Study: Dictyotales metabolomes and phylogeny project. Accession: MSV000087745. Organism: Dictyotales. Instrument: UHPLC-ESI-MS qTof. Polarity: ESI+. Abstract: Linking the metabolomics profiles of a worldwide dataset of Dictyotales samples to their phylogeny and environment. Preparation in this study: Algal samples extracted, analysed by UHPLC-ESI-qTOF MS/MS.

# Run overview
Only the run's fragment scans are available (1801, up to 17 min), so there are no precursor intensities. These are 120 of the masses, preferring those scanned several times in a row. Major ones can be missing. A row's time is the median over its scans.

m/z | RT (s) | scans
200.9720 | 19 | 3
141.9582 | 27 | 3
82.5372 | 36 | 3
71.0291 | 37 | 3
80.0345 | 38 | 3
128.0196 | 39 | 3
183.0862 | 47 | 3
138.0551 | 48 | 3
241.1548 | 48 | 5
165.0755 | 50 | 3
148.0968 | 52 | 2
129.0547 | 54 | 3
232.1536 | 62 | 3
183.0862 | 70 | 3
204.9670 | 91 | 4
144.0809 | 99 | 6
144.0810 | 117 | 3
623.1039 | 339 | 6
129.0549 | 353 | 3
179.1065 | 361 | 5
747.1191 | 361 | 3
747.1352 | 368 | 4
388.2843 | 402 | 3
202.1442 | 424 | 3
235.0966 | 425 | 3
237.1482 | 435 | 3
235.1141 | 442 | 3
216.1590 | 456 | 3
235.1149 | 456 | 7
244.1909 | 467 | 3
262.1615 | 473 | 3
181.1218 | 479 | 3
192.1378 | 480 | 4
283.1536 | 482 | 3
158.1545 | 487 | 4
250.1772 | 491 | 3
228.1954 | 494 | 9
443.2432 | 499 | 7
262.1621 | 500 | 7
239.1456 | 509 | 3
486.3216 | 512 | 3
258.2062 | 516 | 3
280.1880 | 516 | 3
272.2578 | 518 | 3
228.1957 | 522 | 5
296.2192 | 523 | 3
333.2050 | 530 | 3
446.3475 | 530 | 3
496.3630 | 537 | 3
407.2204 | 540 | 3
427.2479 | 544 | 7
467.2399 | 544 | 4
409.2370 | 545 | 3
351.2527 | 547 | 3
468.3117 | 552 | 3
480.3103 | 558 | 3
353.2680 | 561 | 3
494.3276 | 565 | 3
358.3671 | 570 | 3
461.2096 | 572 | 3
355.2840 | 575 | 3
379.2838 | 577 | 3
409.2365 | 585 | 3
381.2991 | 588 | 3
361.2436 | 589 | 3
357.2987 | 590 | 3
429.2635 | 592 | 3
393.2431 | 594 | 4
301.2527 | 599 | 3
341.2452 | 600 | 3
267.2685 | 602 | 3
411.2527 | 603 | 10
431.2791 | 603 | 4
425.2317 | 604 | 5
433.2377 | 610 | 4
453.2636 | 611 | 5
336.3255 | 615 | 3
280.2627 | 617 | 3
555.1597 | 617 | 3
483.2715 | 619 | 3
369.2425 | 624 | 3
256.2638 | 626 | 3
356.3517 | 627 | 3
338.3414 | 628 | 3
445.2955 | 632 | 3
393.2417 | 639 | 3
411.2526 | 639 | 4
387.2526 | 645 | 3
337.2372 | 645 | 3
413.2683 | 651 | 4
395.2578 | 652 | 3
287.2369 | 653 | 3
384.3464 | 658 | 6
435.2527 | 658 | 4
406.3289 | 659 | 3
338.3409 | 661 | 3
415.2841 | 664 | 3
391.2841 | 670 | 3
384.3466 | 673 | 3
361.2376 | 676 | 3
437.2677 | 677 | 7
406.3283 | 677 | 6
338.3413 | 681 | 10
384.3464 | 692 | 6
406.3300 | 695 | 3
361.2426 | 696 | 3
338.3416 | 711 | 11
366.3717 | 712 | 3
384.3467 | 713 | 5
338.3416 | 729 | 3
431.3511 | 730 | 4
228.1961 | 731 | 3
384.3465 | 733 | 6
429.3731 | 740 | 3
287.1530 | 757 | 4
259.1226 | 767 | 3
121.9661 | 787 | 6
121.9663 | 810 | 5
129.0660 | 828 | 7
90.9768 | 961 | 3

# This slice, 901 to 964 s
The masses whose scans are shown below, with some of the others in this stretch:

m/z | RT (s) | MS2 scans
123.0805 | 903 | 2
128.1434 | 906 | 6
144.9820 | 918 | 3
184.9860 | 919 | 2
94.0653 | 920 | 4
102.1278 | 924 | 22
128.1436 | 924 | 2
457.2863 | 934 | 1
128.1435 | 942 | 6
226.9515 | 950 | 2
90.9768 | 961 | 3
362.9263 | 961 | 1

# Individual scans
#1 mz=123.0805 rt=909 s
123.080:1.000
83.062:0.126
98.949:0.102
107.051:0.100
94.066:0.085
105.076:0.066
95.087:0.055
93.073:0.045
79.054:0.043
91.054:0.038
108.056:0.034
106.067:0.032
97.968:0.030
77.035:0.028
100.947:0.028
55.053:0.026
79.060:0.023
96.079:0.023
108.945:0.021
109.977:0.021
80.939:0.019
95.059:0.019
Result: The ion is C8H11O+. This scan alone may not settle the call.

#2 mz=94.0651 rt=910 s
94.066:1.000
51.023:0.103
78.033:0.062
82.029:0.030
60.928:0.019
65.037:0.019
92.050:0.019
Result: Likely formula C6H7N ([M+H]+, ion C6H8N+). Confidence 0.74.
Chance of each structure: 2-Methylpyridine, Cc1ccccn1 as [M+H]+: 0.17; N-Methylpyridinium, C[n+]1ccccc1 as [M]+: 0.10; Aniline, Nc1ccccc1 as [M+H]+: 0.07; 3-Methylpyridine, Cc1cccnc1 as [M+H]+: 0.05; other: 0.61
Annotated peaks: 94.066 C6H8N+ precursor; 78.033 C5H4N+; 51.023 C4H3+

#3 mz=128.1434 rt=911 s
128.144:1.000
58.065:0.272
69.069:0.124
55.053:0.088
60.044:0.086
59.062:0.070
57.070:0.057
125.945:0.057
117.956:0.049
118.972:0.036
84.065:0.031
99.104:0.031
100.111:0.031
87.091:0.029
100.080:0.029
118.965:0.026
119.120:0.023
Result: The ion is C8H18N+. This scan alone may not settle the call.

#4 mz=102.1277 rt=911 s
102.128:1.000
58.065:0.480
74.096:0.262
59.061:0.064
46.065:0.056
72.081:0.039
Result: Likely Triethylamine, CCN(CC)CC (C6H15N, [M+H]+). Confidence 0.82.
Chance of each structure for C6H15N [M+H]+: Triethylamine, CCN(CC)CC: 0.82; other: 0.18
Annotated peaks: 102.128 C6H16N+ precursor; 74.096 C4H12N+; 72.081 C4H10N+; 58.065 C3H8N+; 46.065 C2H8N+

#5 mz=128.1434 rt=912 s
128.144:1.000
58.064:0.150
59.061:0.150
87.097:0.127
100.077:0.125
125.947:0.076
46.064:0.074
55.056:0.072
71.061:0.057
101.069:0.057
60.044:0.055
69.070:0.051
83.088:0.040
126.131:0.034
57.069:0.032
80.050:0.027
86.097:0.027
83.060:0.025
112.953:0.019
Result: The ion is C8H18N+. This scan alone may not settle the call.

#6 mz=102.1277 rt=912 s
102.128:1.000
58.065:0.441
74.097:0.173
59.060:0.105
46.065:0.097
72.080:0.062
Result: Likely Triethylamine, CCN(CC)CC (C6H15N, [M+H]+). Confidence 0.82.
Chance of each structure for C6H15N [M+H]+: Triethylamine, CCN(CC)CC: 0.82; other: 0.18
Annotated peaks: 102.128 C6H16N+ precursor; 74.097 C4H12N+; 72.080 C4H10N+; 58.065 C3H8N+; 46.065 C2H8N+

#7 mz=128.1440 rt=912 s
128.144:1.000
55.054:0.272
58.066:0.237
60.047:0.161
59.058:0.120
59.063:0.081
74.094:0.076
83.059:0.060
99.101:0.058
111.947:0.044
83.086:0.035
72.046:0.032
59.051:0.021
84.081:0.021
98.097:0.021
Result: Neutral losses: C2H7N to 83.086. Small ions: 84.081 C5H10N+, 83.086 C6H11+, 55.054 C4H7+.

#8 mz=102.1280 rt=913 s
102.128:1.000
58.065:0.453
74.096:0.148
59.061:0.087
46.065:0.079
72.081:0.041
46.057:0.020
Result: Likely Triethylamine, CCN(CC)CC (C6H15N, [M+H]+). Confidence 0.82.
Chance of each structure for C6H15N [M+H]+: Triethylamine, CCN(CC)CC: 0.82; other: 0.18
Annotated peaks: 102.128 C6H16N+ precursor; 74.096 C4H12N+; 72.081 C4H10N+; 58.065 C3H8N+; 46.065 C2H8N+

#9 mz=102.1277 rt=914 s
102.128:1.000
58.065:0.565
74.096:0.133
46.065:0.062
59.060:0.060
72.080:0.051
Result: Likely Triethylamine, CCN(CC)CC (C6H15N, [M+H]+). Confidence 0.82.
Chance of each structure for C6H15N [M+H]+: Triethylamine, CCN(CC)CC: 0.82; other: 0.18
Annotated peaks: 102.128 C6H16N+ precursor; 74.096 C4H12N+; 72.080 C4H10N+; 58.065 C3H8N+; 46.065 C2H8N+

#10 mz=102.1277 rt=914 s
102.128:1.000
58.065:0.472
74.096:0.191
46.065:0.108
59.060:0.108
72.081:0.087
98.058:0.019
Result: Likely Triethylamine, CCN(CC)CC (C6H15N, [M+H]+). Confidence 0.82.
Chance of each structure for C6H15N [M+H]+: Triethylamine, CCN(CC)CC: 0.82; other: 0.18
Annotated peaks: 102.128 C6H16N+ precursor; 74.096 C4H12N+; 72.081 C4H10N+; 58.065 C3H8N+; 46.065 C2H8N+

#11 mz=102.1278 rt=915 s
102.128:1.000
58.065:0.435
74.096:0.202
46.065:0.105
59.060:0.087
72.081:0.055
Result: Likely Triethylamine, CCN(CC)CC (C6H15N, [M+H]+). Confidence 0.82.
Chance of each structure for C6H15N [M+H]+: Triethylamine, CCN(CC)CC: 0.82; other: 0.18
Annotated peaks: 102.128 C6H16N+ precursor; 74.096 C4H12N+; 72.081 C4H10N+; 58.065 C3H8N+; 46.065 C2H8N+

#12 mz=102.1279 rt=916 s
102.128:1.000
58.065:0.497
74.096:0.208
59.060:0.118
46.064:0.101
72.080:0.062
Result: Likely Triethylamine, CCN(CC)CC (C6H15N, [M+H]+). Confidence 0.82.
Chance of each structure for C6H15N [M+H]+: Triethylamine, CCN(CC)CC: 0.82; other: 0.18
Annotated peaks: 102.128 C6H16N+ precursor; 74.096 C4H12N+; 72.080 C4H10N+; 58.065 C3H8N+

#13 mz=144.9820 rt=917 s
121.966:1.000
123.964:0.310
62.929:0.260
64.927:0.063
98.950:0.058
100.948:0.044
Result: Likely inorganic or metal-containing ion. Confidence 0.80.

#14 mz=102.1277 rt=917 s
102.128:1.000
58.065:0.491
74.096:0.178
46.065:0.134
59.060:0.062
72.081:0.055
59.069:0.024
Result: Likely Triethylamine, CCN(CC)CC (C6H15N, [M+H]+). Confidence 0.82. Class: Organonitrogen compounds.
Chance of each structure for C6H15N [M+H]+: Triethylamine, CCN(CC)CC: 0.82; other: 0.18
Annotated peaks: 102.128 C6H16N+ precursor; 74.096 C4H12N+; 72.081 C4H10N+; 58.065 C3H8N+; 46.065 C2H8N+

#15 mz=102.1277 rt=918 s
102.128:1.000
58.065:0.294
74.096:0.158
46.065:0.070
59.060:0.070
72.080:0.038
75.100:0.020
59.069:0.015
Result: Likely Triethylamine, CCN(CC)CC (C6H15N, [M+H]+). Confidence 0.82.
Chance of each structure for C6H15N [M+H]+: Triethylamine, CCN(CC)CC: 0.82; other: 0.18
Annotated peaks: 102.128 C6H16N+ precursor; 74.096 C4H12N+; 72.080 C4H10N+; 58.065 C3H8N+; 46.065 C2H8N+

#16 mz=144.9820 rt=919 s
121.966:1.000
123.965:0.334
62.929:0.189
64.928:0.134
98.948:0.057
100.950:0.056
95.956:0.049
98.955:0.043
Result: Likely inorganic or metal-containing ion. Confidence 0.80.

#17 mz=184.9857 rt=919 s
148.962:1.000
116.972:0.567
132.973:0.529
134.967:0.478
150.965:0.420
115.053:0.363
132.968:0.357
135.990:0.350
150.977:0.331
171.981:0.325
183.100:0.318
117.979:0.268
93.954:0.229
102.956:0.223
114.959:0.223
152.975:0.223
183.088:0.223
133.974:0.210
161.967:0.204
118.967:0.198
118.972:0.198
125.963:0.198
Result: Likely inorganic or metal-containing ion. Confidence 0.65.

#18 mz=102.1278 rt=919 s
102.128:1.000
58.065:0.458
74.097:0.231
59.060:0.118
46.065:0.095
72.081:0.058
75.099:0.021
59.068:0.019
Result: Likely Triethylamine, CCN(CC)CC (C6H15N, [M+H]+). Confidence 0.82.
Chance of each structure for C6H15N [M+H]+: Triethylamine, CCN(CC)CC: 0.82; other: 0.18
Annotated peaks: 102.128 C6H16N+ precursor; 74.097 C4H12N+; 72.081 C4H10N+; 58.065 C3H8N+; 46.065 C2H8N+

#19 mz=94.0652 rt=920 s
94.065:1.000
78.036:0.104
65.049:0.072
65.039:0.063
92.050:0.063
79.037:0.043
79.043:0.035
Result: The ion is C6H8N+.

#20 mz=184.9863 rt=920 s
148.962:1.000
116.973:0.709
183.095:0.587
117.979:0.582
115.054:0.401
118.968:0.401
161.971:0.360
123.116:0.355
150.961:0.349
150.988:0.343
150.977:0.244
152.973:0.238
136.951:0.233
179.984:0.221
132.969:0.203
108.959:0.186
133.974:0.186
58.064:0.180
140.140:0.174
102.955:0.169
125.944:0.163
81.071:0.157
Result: Likely inorganic or metal-containing ion. Confidence 0.65.

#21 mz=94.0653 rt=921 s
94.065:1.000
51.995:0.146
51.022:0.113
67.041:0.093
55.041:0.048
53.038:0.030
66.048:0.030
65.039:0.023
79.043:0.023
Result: Likely formula C6H7N ([M+H]+, ion C6H8N+). This scan alone may not settle the call. Confidence 0.91.
Chance of each structure for C6H7N [M+H]+: 2-Methylpyridine, Cc1ccccn1: 0.40; 3-Methylpyridine, Cc1cccnc1: 0.15; 4-Methylpyridine, Cc1ccncc1: 0.14; other: 0.31
Annotated peaks: 94.065 C6H8N+ precursor; 65.039 C5H5+; 53.038 C4H5+; 51.022 C4H3+

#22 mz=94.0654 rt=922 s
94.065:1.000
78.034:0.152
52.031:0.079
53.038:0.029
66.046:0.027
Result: Likely formula C6H7N ([M+H]+, ion C6H8N+). This scan alone may not settle the call. Confidence 0.83.
Chance of each structure for C6H7N [M+H]+: 2-Methylpyridine, Cc1ccccn1: 0.08; 3-Methylpyridine, Cc1cccnc1: 0.07; 4-Methylpyridine, Cc1ccncc1: 0.05; other: 0.80
Annotated peaks: 94.065 C6H8N+ precursor; 78.034 C5H4N+; 53.038 C4H5+

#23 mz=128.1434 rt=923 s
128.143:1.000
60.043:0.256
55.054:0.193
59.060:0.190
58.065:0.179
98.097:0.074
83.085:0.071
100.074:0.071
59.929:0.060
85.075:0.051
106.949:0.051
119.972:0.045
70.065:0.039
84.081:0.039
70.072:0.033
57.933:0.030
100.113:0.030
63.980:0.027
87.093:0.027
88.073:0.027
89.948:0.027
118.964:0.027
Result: The ion is C8H18N+. This scan alone may not settle the call.

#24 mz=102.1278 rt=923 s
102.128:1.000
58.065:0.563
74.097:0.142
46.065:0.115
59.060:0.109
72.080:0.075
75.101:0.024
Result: Likely Triethylamine, CCN(CC)CC (C6H15N, [M+H]+). Confidence 0.82. Class: Organonitrogen compounds.
Chance of each structure for C6H15N [M+H]+: Triethylamine, CCN(CC)CC: 0.82; other: 0.18
Annotated peaks: 102.128 C6H16N+ precursor; 74.097 C4H12N+; 72.080 C4H10N+; 58.065 C3H8N+; 46.065 C2H8N+

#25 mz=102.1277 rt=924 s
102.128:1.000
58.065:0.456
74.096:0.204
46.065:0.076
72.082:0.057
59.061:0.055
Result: Likely Triethylamine, CCN(CC)CC (C6H15N, [M+H]+). Confidence 0.82.
Chance of each structure for C6H15N [M+H]+: Triethylamine, CCN(CC)CC: 0.82; other: 0.18
Annotated peaks: 102.128 C6H16N+ precursor; 74.096 C4H12N+; 58.065 C3H8N+; 46.065 C2H8N+

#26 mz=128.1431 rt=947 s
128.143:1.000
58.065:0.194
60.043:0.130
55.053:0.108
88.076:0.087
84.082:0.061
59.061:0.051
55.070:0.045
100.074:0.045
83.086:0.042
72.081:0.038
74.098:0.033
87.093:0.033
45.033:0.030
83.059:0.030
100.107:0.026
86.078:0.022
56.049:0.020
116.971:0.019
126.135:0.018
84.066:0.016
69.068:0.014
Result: The ion is C8H18N+. This scan alone may not settle the call.

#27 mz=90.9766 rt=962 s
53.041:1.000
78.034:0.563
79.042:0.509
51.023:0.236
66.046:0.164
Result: No annotation.

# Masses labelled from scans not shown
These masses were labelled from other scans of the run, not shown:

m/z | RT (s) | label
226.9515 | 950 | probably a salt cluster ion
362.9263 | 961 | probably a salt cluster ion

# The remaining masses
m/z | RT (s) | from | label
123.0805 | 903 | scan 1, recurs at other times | probably C8H11O+ (perhaps background, or a peak's tail)
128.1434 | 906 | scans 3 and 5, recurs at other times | probably C8H18N+ (perhaps background, or a peak's tail)
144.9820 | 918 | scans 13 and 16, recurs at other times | probably an inorganic or metal-containing ion (perhaps background, or a peak's tail)
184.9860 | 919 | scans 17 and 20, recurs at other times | probably an inorganic or metal-containing ion (perhaps background, or a peak's tail)
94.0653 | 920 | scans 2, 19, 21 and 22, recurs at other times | probably C6H7N [M+H]+ (perhaps background, or a peak's tail)
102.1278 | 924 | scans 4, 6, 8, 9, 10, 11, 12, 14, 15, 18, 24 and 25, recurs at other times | likely Triethylamine, C6H15N [M+H]+, usually a lab contaminant (perhaps background, or a peak's tail)
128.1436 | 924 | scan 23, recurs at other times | probably C8H18N+ (perhaps background, or a peak's tail)
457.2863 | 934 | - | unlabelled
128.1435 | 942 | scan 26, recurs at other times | probably C8H18N+ (perhaps background, or a peak's tail)
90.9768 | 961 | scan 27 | unlabelled